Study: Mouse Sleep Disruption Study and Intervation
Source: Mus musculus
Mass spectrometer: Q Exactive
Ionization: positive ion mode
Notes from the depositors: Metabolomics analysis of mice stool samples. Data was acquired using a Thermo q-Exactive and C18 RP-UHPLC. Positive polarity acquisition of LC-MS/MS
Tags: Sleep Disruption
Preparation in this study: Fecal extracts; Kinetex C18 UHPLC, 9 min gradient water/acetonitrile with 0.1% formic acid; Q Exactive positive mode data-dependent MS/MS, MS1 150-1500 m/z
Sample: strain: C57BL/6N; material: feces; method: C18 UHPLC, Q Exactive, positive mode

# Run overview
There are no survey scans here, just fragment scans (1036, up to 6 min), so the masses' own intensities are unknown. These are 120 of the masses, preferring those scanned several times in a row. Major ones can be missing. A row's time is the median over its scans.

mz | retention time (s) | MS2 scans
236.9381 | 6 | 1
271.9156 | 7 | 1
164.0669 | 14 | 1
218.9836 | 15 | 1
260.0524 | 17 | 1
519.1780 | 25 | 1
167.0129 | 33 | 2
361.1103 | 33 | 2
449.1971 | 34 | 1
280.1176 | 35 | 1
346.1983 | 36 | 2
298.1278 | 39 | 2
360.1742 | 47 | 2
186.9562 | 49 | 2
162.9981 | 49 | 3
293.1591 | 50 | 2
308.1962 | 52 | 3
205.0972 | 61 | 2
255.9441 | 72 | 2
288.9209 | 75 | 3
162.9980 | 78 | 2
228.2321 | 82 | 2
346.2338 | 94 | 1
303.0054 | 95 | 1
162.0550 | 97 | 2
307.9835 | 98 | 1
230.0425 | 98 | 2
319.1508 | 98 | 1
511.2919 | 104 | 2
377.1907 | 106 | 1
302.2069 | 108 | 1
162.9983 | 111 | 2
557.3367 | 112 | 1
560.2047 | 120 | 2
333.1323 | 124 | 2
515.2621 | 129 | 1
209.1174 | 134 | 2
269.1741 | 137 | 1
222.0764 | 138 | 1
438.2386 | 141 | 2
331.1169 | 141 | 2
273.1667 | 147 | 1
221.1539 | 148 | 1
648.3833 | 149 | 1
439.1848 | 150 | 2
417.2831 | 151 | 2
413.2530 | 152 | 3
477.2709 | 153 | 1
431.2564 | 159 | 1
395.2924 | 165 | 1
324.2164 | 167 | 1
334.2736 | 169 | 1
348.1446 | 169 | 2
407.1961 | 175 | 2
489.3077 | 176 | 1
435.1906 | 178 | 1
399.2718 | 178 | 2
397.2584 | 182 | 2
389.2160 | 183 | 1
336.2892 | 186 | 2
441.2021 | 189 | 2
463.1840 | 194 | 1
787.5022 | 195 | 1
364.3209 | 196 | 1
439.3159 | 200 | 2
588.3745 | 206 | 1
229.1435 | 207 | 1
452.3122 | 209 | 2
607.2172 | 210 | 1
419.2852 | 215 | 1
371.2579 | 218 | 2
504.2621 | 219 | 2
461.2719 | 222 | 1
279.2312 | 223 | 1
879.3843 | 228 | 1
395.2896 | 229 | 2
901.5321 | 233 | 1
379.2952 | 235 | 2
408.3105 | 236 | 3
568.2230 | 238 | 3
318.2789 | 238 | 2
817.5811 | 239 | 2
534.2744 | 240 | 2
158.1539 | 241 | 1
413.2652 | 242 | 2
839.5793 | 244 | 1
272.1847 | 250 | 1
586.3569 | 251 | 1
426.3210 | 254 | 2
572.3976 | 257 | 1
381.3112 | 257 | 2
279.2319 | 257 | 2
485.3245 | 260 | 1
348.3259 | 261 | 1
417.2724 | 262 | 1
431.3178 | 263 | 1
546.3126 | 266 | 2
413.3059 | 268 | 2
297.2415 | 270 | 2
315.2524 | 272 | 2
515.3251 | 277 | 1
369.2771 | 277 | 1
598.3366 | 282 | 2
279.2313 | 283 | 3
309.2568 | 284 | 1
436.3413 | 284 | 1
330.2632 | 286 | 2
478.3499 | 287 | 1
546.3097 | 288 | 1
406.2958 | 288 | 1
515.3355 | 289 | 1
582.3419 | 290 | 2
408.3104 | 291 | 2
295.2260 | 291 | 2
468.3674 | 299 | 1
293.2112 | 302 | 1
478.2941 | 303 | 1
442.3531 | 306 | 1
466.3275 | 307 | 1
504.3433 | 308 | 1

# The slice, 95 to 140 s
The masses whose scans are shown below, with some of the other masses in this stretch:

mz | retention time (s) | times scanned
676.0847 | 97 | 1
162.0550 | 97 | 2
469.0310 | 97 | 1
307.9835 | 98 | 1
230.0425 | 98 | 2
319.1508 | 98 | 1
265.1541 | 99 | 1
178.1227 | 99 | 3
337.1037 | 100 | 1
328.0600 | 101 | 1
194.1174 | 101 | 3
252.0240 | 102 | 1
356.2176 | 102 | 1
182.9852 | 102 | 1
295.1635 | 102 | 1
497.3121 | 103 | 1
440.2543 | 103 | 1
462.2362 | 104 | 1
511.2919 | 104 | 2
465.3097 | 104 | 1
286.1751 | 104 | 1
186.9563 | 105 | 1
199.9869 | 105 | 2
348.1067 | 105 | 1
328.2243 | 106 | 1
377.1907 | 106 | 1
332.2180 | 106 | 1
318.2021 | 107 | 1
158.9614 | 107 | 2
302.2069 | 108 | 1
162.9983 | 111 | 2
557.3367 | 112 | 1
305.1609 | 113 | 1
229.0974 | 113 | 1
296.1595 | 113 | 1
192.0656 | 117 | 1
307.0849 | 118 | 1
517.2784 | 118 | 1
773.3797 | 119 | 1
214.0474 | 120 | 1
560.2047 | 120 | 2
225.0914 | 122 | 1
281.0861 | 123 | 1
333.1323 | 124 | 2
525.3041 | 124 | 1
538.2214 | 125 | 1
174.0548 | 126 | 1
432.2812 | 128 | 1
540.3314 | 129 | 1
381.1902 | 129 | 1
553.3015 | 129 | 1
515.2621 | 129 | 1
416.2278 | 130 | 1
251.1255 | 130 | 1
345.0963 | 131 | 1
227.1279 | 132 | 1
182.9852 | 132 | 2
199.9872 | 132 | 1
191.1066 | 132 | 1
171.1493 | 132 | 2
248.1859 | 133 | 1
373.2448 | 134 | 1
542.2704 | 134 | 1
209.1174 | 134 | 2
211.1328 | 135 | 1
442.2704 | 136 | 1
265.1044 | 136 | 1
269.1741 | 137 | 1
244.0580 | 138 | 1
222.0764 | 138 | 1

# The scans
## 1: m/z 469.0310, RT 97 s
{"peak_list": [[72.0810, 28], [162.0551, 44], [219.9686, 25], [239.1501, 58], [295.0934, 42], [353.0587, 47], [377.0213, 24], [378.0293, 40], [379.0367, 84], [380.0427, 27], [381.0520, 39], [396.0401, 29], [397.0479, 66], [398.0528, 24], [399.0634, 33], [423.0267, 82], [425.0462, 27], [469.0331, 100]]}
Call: Precursor loses CH2O2 to 423.0267. By mass alone: 72.0810 C4H10N+. No confident formula. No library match.

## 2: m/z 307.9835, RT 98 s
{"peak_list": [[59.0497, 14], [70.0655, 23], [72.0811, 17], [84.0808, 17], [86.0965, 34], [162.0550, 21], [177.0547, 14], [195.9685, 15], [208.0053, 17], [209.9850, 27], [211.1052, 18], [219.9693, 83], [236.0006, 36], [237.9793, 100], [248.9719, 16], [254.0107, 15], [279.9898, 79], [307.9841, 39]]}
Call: Probably not a sample metabolite as such: iron adduct ion, FeC11H10NO6+. Confidence 0.86.

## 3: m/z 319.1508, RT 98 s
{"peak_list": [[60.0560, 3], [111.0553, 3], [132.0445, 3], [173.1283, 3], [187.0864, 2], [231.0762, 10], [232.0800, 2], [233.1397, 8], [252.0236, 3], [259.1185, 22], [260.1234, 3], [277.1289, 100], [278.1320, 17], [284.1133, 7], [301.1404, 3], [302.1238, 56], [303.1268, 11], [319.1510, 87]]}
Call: Tentative composition C14H19N6O3+. Confidence 0.77.
Peaks:
  319.1510: C14H19N6O3+ precursor
  302.1238: C14H16N5O3+ loss of NH3
  284.1133: C14H14N5O2+ loss of H2O + NH3
  277.1289: C13H17N4O3+ loss of CH2N2
  259.1185: C13H15N4O2+ loss of CH4N2O
  233.1397: C12H17N4O+ loss of C2H2N2O2
  231.0762: C12H11N2O3+ loss of C2H8N4

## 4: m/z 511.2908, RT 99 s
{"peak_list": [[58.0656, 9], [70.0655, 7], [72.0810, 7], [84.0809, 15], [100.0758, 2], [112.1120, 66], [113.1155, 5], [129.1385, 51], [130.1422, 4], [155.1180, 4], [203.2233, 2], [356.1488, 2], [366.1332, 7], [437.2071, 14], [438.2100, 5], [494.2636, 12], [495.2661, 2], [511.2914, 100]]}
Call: Likely formula C28H38N4O5 ([M+H]+, ion C28H39N4O5+). A better scan would help confirm this. Confidence 0.72.
Peaks:
  511.2914: C28H39N4O5+ precursor
  494.2636: C28H36N3O5+ loss of NH3
  437.2071: C25H29N2O5+ loss of C3H10N2
  366.1332: C21H20NO5+
  155.1180: C8H15N2O+
  129.1385: C7H17N2+
  112.1120: C7H14N+
  84.0809: C5H10N+
  72.0810: C4H10N+
  70.0655: C4H8N+
  58.0656: C3H8N+
Candidates for C28H38N4O5 [M+H]+, with the chance of each:
  NCCCNCCCCNCCCN(C(=O)C=Cc1ccc(O)cc1)C(=O)C=Cc1ccc(O)c(O)c1 (17%)
  O=C1CC(c2ccc(O)cc2)NCCCNCCCCN(C(=O)C=Cc2ccc(O)c(O)c2)CCCN1 (in silico) (4%)
  not listed (79%)

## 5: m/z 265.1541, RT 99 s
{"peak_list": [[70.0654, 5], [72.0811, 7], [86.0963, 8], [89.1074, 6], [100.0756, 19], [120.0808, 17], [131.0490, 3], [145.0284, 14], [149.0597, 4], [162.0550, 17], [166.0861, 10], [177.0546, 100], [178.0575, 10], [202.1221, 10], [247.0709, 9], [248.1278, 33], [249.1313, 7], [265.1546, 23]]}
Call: [M+H]+ of C14H20N2O3; best candidate, uncertain: 2-(5-aminopentanoylamino)-3-phenylpropanoic acid, NCCCCC(=O)NC(Cc1ccccc1)C(=O)O. Confidence 0.55.
Peaks:
  265.1546: C14H21N2O3+ precursor
  248.1278: C14H18NO3+ loss of NH3
  202.1221: C13H16NO+ loss of CH5NO2
  177.0546: C10H9O3+ loss of C4H12N2
  166.0861: C9H12NO2+ loss of C5H9NO
  162.0550: C9H8NO2+
  145.0284: C9H5O2+
  120.0808: C8H10N+
  100.0756: C5H10NO+
  89.1074: C4H13N2+
  86.0963: C5H12N+
  72.0811: C4H10N+
  70.0654: C4H8N+
Candidates for C14H20N2O3 [M+H]+, with the chance of each:
  2-(5-aminopentanoylamino)-3-phenylpropanoic acid, NCCCCC(=O)NC(Cc1ccccc1)C(=O)O (55%)
  not listed (45%)

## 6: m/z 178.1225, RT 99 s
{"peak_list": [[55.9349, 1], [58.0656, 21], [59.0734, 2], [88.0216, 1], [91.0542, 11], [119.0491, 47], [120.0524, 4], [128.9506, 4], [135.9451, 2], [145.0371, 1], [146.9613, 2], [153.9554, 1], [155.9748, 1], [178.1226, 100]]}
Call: Likely trimethyl(phenacyl)azanium, C[N+](C)(C)CC(=O)c1ccccc1 (C11H16NO, [M]+). A better scan would help confirm this. Confidence 0.72.
Peaks:
  178.1226: C11H16NO+ precursor
  119.0491: C8H7O+ (*CC(=O)c1ccccc1)
  91.0542: C7H7+ loss of C4H9NO
  58.0656: C3H8N+ dimethyliminium
Candidates for C11H16NO [M]+, with the chance of each:
  trimethyl(phenacyl)azanium, C[N+](C)(C)CC(=O)c1ccccc1 (72%)
  not listed (28%)

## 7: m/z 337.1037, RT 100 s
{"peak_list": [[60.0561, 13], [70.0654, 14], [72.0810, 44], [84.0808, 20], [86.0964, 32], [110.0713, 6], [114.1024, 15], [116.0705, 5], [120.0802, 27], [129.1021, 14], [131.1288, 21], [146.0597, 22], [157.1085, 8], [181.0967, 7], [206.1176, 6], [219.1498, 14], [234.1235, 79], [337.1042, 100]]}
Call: By mass alone: 131.1288 C5H15N4+, 120.0802 C8H10N+, 116.0705 C5H10NO2+, 114.1024 C5H12N3+, 86.0964 C5H12N+, 84.0808 C5H10N+, 72.0810 C4H10N+, 70.0654 C4H8N+. Commonly read as 120.0802 (phenylalanine immonium), 86.0964 (leucine or isoleucine immonium), 84.0808 (lysine or pipecolate immonium), though other structures fit. No confident formula. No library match.

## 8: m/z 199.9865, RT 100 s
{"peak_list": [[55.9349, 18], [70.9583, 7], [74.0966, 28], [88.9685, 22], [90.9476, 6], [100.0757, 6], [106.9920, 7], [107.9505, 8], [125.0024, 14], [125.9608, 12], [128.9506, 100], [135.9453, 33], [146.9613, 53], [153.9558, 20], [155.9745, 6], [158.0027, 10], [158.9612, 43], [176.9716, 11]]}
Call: Reads as inorganic or metal-containing ion. Confidence 0.80.

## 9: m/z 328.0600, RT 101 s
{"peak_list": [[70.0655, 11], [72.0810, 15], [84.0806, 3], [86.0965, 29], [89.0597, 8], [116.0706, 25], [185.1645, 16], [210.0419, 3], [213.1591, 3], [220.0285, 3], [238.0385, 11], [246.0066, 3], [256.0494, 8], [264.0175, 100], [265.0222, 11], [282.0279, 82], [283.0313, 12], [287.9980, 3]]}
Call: By mass alone: 116.0706 C5H10NO2+, 89.0597 C4H9O2+, 86.0965 C5H12N+, 72.0810 C4H10N+, 70.0655 C4H8N+. Commonly read as 86.0965 (leucine or isoleucine immonium), though other structures fit. No confident formula. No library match.

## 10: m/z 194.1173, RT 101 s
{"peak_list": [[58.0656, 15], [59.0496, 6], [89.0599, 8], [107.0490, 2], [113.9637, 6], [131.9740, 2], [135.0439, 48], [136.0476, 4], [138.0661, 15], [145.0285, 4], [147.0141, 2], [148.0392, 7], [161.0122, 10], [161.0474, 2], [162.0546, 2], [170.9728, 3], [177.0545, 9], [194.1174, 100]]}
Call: Likely formula C11H15NO2 ([M+H]+, ion C11H16NO2+). Confidence 0.78.
Peaks:
  194.1174: C11H16NO2+ precursor
  135.0439: C8H7O2+ loss of C3H9N
  107.0490: C7H7O+ loss of C4H9NO
  59.0496: C3H7O+
  58.0656: C3H8N+

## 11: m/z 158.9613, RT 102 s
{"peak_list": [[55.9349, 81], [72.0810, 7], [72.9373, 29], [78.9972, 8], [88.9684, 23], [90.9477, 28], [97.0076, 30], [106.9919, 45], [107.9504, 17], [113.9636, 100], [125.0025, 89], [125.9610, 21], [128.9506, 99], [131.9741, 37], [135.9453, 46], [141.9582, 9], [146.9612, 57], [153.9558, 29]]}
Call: Reads as salt cluster ion. Confidence 0.80.

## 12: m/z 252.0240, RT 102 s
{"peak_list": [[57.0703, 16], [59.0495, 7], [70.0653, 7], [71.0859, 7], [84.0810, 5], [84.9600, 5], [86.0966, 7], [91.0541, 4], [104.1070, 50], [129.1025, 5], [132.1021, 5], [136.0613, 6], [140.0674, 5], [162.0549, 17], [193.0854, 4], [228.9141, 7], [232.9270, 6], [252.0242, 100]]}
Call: No confident formula. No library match.

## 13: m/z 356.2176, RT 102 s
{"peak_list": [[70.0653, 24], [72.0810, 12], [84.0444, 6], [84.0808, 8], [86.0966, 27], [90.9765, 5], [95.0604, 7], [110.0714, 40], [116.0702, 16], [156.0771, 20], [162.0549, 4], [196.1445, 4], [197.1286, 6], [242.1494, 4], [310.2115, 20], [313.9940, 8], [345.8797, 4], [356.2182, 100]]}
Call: Likely formula C17H29N3O5 ([M+H]+, ion C17H30N3O5+). Confidence 0.79. Class: Carboxylic acids and derivatives. A better scan would help confirm this.
Peaks:
  356.2182: C17H30N3O5+ precursor
  310.2115: C16H28N3O3+ loss of CH2O2
  242.1494: C11H20N3O3+
  197.1286: C10H17N2O2+
  196.1445: C10H18N3O+
  162.0549: C9H8NO2+
  156.0771: C6H10N3O2+
  116.0702: C5H10NO2+
  110.0714: C5H8N3+
  95.0604: C5H7N2+
  86.0966: C5H12N+
  84.0808: C5H10N+
  84.0444: C4H6NO+
  72.0810: C4H10N+
  70.0653: C4H8N+

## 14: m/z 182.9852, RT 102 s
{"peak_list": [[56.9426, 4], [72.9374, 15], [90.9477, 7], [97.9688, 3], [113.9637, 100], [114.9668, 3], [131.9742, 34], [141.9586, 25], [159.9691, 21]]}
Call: Reads as inorganic or metal-containing ion. Confidence 0.80.

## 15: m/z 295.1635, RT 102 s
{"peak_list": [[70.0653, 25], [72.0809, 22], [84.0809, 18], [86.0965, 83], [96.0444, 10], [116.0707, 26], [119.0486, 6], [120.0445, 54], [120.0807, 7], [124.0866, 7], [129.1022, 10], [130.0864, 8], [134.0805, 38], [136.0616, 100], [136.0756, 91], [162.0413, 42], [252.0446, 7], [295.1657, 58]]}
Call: Ion formula C15H23N2O4+; adduct and structure open. Confidence 1.00. Class: Carboxylic acids and derivatives.
Peaks:
  295.1657: C15H23N2O4+ precursor
  136.0756: C8H10NO+
  134.0805: C5H12NO3+
  130.0864: C6H12NO2+
  129.1022: C6H13N2O+
  120.0807: C8H10N+
  120.0445: C7H6NO+
  119.0486: C8H7O+
  116.0707: C5H10NO2+
  96.0444: C5H6NO+
  86.0965: C5H12N+
  84.0809: C5H10N+
  72.0809: C4H10N+
  70.0653: C4H8N+

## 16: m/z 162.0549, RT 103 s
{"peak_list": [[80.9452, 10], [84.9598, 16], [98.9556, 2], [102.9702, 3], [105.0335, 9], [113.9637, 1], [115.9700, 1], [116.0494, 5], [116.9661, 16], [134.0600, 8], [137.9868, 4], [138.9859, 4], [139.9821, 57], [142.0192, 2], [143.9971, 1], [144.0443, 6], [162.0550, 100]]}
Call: Probably not a sample metabolite as such: magnesium adduct ion, MgC3H12N3OS+. Confidence 0.56.

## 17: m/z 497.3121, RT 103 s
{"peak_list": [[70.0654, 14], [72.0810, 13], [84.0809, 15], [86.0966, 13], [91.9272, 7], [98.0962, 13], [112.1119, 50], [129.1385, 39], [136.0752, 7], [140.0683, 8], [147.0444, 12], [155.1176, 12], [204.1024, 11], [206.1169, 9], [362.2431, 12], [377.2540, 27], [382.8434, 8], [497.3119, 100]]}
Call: Likely formula C28H40N4O4 ([M+H]+, ion C28H41N4O4+). Confidence 0.89.
Peaks:
  497.3119: C28H41N4O4+ precursor
  377.2540: C20H33N4O3+
  362.2431: C20H32N3O3+
  206.1169: C12H16NO2+
  204.1024: C12H14NO2+
  155.1176: C8H15N2O+
  147.0444: C9H7O2+
  140.0683: C5H8N4O+•
  136.0752: C8H10NO+
  129.1385: C7H17N2+
  112.1119: C7H14N+
  98.0962: C6H12N+
  86.0966: C5H12N+
  84.0809: C5H10N+
  72.0810: C4H10N+
  70.0654: C4H8N+
Candidates for C28H40N4O4 [M+H]+, with the chance of each:
  O=C1CC(c2ccc(O)cc2)NCCCNCCCCN(C(=O)CCc2ccc(O)cc2)CCCN1 (in silico) (20%)
  not listed (80%)

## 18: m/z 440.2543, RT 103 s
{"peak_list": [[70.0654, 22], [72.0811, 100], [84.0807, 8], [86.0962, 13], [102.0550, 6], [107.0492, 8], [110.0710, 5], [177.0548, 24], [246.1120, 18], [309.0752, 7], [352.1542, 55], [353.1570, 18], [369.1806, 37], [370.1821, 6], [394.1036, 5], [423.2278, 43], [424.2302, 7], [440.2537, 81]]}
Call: Precursor loses NH3 to 423.2278. Candidate ion formulas, none certain: C25H34N3O4+, score 0.89; C20H39N3NaO4S+, score 0.10. Assuming C25H34N3O4+: assigned product ions: 423.2278 C25H31N2O4+, 369.1806 C21H25N2O4+, 352.1542 C21H22NO4+, 246.1120 C14H16NO3+, 177.0548 C10H9O3+, 110.0710 C5H8N3+, 107.0492 C7H7O+, 102.0550 C4H8NO2+, 86.0962 C5H12N+, 84.0807 C5H10N+, 72.0811 C4H10N+, 70.0654 C4H8N+. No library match.

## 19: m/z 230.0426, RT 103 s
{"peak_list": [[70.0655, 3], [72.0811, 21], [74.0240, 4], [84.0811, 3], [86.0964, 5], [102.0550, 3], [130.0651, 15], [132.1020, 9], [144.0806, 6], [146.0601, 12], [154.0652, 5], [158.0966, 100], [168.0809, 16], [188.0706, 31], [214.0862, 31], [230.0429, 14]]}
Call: By mass alone: 130.0651 C9H8N+, 72.0811 C4H10N+. Commonly read as 130.0651 (indole methylene), though other structures fit. No confident formula. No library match.

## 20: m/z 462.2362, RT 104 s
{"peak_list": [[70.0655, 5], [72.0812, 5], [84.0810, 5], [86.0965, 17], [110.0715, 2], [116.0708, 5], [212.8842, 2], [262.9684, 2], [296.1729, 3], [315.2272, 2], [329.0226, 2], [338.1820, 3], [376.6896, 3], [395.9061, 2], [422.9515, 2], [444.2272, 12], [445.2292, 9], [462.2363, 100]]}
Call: Precursor loses H2O to 444.2272. By mass alone: 116.0708 C5H10NO2+, 86.0965 C5H12N+, 84.0810 C5H10N+, 72.0812 C4H10N+, 70.0655 C4H8N+. Commonly read as 86.0965 (leucine or isoleucine immonium), 84.0810 (lysine or pipecolate immonium), 70.0655 (proline immonium), though other structures fit. No confident formula. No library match.

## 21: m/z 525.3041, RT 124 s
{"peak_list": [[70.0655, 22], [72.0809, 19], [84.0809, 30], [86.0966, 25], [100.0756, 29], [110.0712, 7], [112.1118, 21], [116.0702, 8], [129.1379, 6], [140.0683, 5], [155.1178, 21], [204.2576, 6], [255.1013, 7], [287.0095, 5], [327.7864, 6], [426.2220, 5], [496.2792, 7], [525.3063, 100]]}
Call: By mass alone: 129.1379 C7H17N2+, 116.0702 C5H10NO2+, 112.1118 C7H14N+, 86.0966 C5H12N+, 84.0809 C5H10N+, 72.0809 C4H10N+, 70.0655 C4H8N+. Commonly read as 86.0966 (leucine or isoleucine immonium), 84.0809 (lysine or pipecolate immonium), 70.0655 (proline immonium), though other structures fit. No confident formula. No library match.

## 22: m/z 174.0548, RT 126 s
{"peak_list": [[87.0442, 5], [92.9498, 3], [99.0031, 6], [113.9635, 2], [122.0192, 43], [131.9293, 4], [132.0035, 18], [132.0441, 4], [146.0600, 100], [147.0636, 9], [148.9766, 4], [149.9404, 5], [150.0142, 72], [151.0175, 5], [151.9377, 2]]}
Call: Likely formula C10H7NO2 ([M+H]+, ion C10H8NO2+). Some main peaks are unassigned, so the spectrum may be mixed.

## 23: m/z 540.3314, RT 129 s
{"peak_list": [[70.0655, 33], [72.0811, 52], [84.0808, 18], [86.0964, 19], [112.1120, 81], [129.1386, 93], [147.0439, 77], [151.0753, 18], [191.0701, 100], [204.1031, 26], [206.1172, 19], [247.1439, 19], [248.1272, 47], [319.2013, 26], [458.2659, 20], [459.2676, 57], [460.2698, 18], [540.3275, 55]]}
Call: By mass alone: 129.1386 C7H17N2+, 112.1120 C7H14N+, 86.0964 C5H12N+, 84.0808 C5H10N+, 72.0811 C4H10N+, 70.0655 C4H8N+. Commonly read as 86.0964 (leucine or isoleucine immonium), 84.0808 (lysine or pipecolate immonium), 70.0655 (proline immonium), though other structures fit. No confident formula. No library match.

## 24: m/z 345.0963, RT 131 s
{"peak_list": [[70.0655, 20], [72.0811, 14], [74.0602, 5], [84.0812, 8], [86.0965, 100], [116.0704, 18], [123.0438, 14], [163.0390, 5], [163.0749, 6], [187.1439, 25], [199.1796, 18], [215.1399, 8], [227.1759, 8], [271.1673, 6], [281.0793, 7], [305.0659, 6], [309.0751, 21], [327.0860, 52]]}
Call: Precursor loses H2O to 327.0860, 2 H2O to 309.0751. By mass alone: 116.0704 C5H10NO2+, 86.0965 C5H12N+, 84.0812 C5H10N+, 72.0811 C4H10N+, 70.0655 C4H8N+. Commonly read as 86.0965 (leucine or isoleucine immonium), 70.0655 (proline immonium), though other structures fit. Candidate ion formulas, none certain: C10H21N2O9S+, score 0.14. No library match.

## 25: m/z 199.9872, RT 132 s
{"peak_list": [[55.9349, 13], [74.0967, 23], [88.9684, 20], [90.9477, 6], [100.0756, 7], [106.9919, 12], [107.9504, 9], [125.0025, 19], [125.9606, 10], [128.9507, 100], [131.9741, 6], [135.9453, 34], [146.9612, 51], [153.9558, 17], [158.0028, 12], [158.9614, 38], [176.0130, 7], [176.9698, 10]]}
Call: Reads as inorganic or metal-containing ion. Confidence 0.80.

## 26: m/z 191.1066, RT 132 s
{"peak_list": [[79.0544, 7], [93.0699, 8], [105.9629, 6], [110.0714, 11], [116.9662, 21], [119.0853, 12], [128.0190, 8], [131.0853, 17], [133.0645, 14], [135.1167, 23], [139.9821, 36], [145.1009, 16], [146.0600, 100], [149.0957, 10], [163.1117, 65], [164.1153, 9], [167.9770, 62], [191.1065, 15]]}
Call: Ion formula C12H15O2+; adduct and structure open. Some main peaks are unassigned, so the spectrum may be mixed.

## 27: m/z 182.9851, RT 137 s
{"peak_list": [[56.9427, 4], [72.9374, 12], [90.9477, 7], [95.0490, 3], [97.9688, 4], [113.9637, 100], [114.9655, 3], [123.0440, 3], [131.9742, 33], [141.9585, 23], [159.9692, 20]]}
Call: Reads as inorganic or metal-containing ion. Confidence 0.80.

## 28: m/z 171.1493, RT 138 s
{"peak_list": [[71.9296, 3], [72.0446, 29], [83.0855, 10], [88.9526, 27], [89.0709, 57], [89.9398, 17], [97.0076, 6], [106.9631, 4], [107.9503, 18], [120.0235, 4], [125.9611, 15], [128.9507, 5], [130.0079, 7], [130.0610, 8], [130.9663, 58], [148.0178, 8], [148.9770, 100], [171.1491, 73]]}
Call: Tentative composition C9H19N2O+. Some main peaks are unassigned, so the spectrum may be mixed.

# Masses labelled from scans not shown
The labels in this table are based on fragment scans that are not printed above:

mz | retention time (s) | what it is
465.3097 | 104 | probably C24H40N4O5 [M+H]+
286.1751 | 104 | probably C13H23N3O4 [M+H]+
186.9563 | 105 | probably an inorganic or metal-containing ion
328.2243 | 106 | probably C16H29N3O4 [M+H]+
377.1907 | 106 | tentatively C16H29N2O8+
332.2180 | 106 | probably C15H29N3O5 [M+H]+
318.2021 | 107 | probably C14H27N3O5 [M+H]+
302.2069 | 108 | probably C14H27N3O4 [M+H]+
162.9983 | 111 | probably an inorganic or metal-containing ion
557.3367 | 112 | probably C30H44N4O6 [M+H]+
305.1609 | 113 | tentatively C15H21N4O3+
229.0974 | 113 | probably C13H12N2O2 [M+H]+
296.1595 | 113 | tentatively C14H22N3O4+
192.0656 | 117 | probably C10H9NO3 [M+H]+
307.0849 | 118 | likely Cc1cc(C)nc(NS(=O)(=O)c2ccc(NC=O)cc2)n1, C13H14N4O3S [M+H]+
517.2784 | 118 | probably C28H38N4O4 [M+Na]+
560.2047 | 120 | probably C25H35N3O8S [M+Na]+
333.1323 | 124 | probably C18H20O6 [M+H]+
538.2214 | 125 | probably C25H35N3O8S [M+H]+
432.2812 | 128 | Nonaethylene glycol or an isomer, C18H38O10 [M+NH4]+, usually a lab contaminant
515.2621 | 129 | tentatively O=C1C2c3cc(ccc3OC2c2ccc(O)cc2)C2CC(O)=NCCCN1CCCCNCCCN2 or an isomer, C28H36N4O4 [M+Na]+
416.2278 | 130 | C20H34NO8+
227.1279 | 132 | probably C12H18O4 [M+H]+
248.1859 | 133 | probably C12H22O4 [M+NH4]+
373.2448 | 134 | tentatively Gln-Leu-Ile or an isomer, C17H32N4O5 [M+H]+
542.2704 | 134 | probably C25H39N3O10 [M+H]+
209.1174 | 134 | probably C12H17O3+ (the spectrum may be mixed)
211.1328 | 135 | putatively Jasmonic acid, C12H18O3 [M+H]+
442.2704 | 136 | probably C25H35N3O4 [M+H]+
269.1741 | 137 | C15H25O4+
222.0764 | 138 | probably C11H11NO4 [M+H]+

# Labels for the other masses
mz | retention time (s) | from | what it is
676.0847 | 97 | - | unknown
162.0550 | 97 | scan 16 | probably a magnesium adduct ion
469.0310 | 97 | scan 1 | unknown
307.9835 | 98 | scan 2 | probably an iron adduct ion
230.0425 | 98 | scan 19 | unknown
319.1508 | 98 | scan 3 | tentatively C14H19N6O3+
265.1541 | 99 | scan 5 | tentatively 2-(5-aminopentanoylamino)-3-phenylpropanoic acid, C14H20N2O3 [M+H]+
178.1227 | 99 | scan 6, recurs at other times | likely trimethyl(phenacyl)azanium, C11H16NO [M]+ (perhaps background, or a peak's tail)
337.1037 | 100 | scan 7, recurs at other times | unknown (perhaps background, or a peak's tail)
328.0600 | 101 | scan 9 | unknown
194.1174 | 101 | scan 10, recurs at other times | probably C11H15NO2 [M+H]+ (perhaps background, or a peak's tail)
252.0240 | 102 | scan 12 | unknown
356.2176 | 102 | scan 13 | probably C17H29N3O5 [M+H]+
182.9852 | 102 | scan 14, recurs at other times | probably an inorganic or metal-containing ion (perhaps background, or a peak's tail)
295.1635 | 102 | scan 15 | C15H23N2O4+
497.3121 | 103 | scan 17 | probably C28H40N4O4 [M+H]+
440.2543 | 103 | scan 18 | unknown
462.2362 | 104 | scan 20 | unknown
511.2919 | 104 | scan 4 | probably C28H38N4O5 [M+H]+
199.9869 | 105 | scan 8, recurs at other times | probably an inorganic or metal-containing ion (perhaps background, or a peak's tail)
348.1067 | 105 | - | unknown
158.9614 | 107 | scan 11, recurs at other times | probably a salt cluster ion (perhaps background, or a peak's tail)
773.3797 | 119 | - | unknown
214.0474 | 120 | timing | probably [M+Na]+ of the molecule that gives 192.0656 (C10H9NO3)
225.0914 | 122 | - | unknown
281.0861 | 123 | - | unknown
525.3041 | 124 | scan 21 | unknown
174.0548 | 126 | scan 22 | probably C10H7NO2 [M+H]+ (the spectrum may be mixed)
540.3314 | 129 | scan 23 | unknown
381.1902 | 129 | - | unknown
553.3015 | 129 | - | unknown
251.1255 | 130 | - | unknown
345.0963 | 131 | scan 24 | unknown
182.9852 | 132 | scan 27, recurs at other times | probably an inorganic or metal-containing ion (perhaps background, or a peak's tail)
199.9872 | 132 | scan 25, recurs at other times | probably an inorganic or metal-containing ion (perhaps background, or a peak's tail)
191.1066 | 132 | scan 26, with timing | probably [M+H-2H2O]+ of the molecule that gives 227.1279 (C12H18O4)
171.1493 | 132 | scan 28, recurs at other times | tentatively C9H19N2O+ (the spectrum may be mixed) (perhaps background, or a peak's tail)
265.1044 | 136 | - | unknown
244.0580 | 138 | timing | probably [M+Na]+ of the molecule that gives 222.0764 (C11H11NO4)

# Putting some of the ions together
- At 117 s, 2 masses probably come from one molecule, C10H9NO3: 192.0656 [M+H]+ and 214.0474 [M+Na]+.
- At 132 s, 2 masses probably come from one molecule, C12H18O4: 227.1279 [M+H]+ and 191.1066 [M+H-2H2O]+.
- At 138 s, 2 masses probably come from one molecule, C11H11NO4: 222.0764 [M+H]+ and 244.0580 [M+Na]+.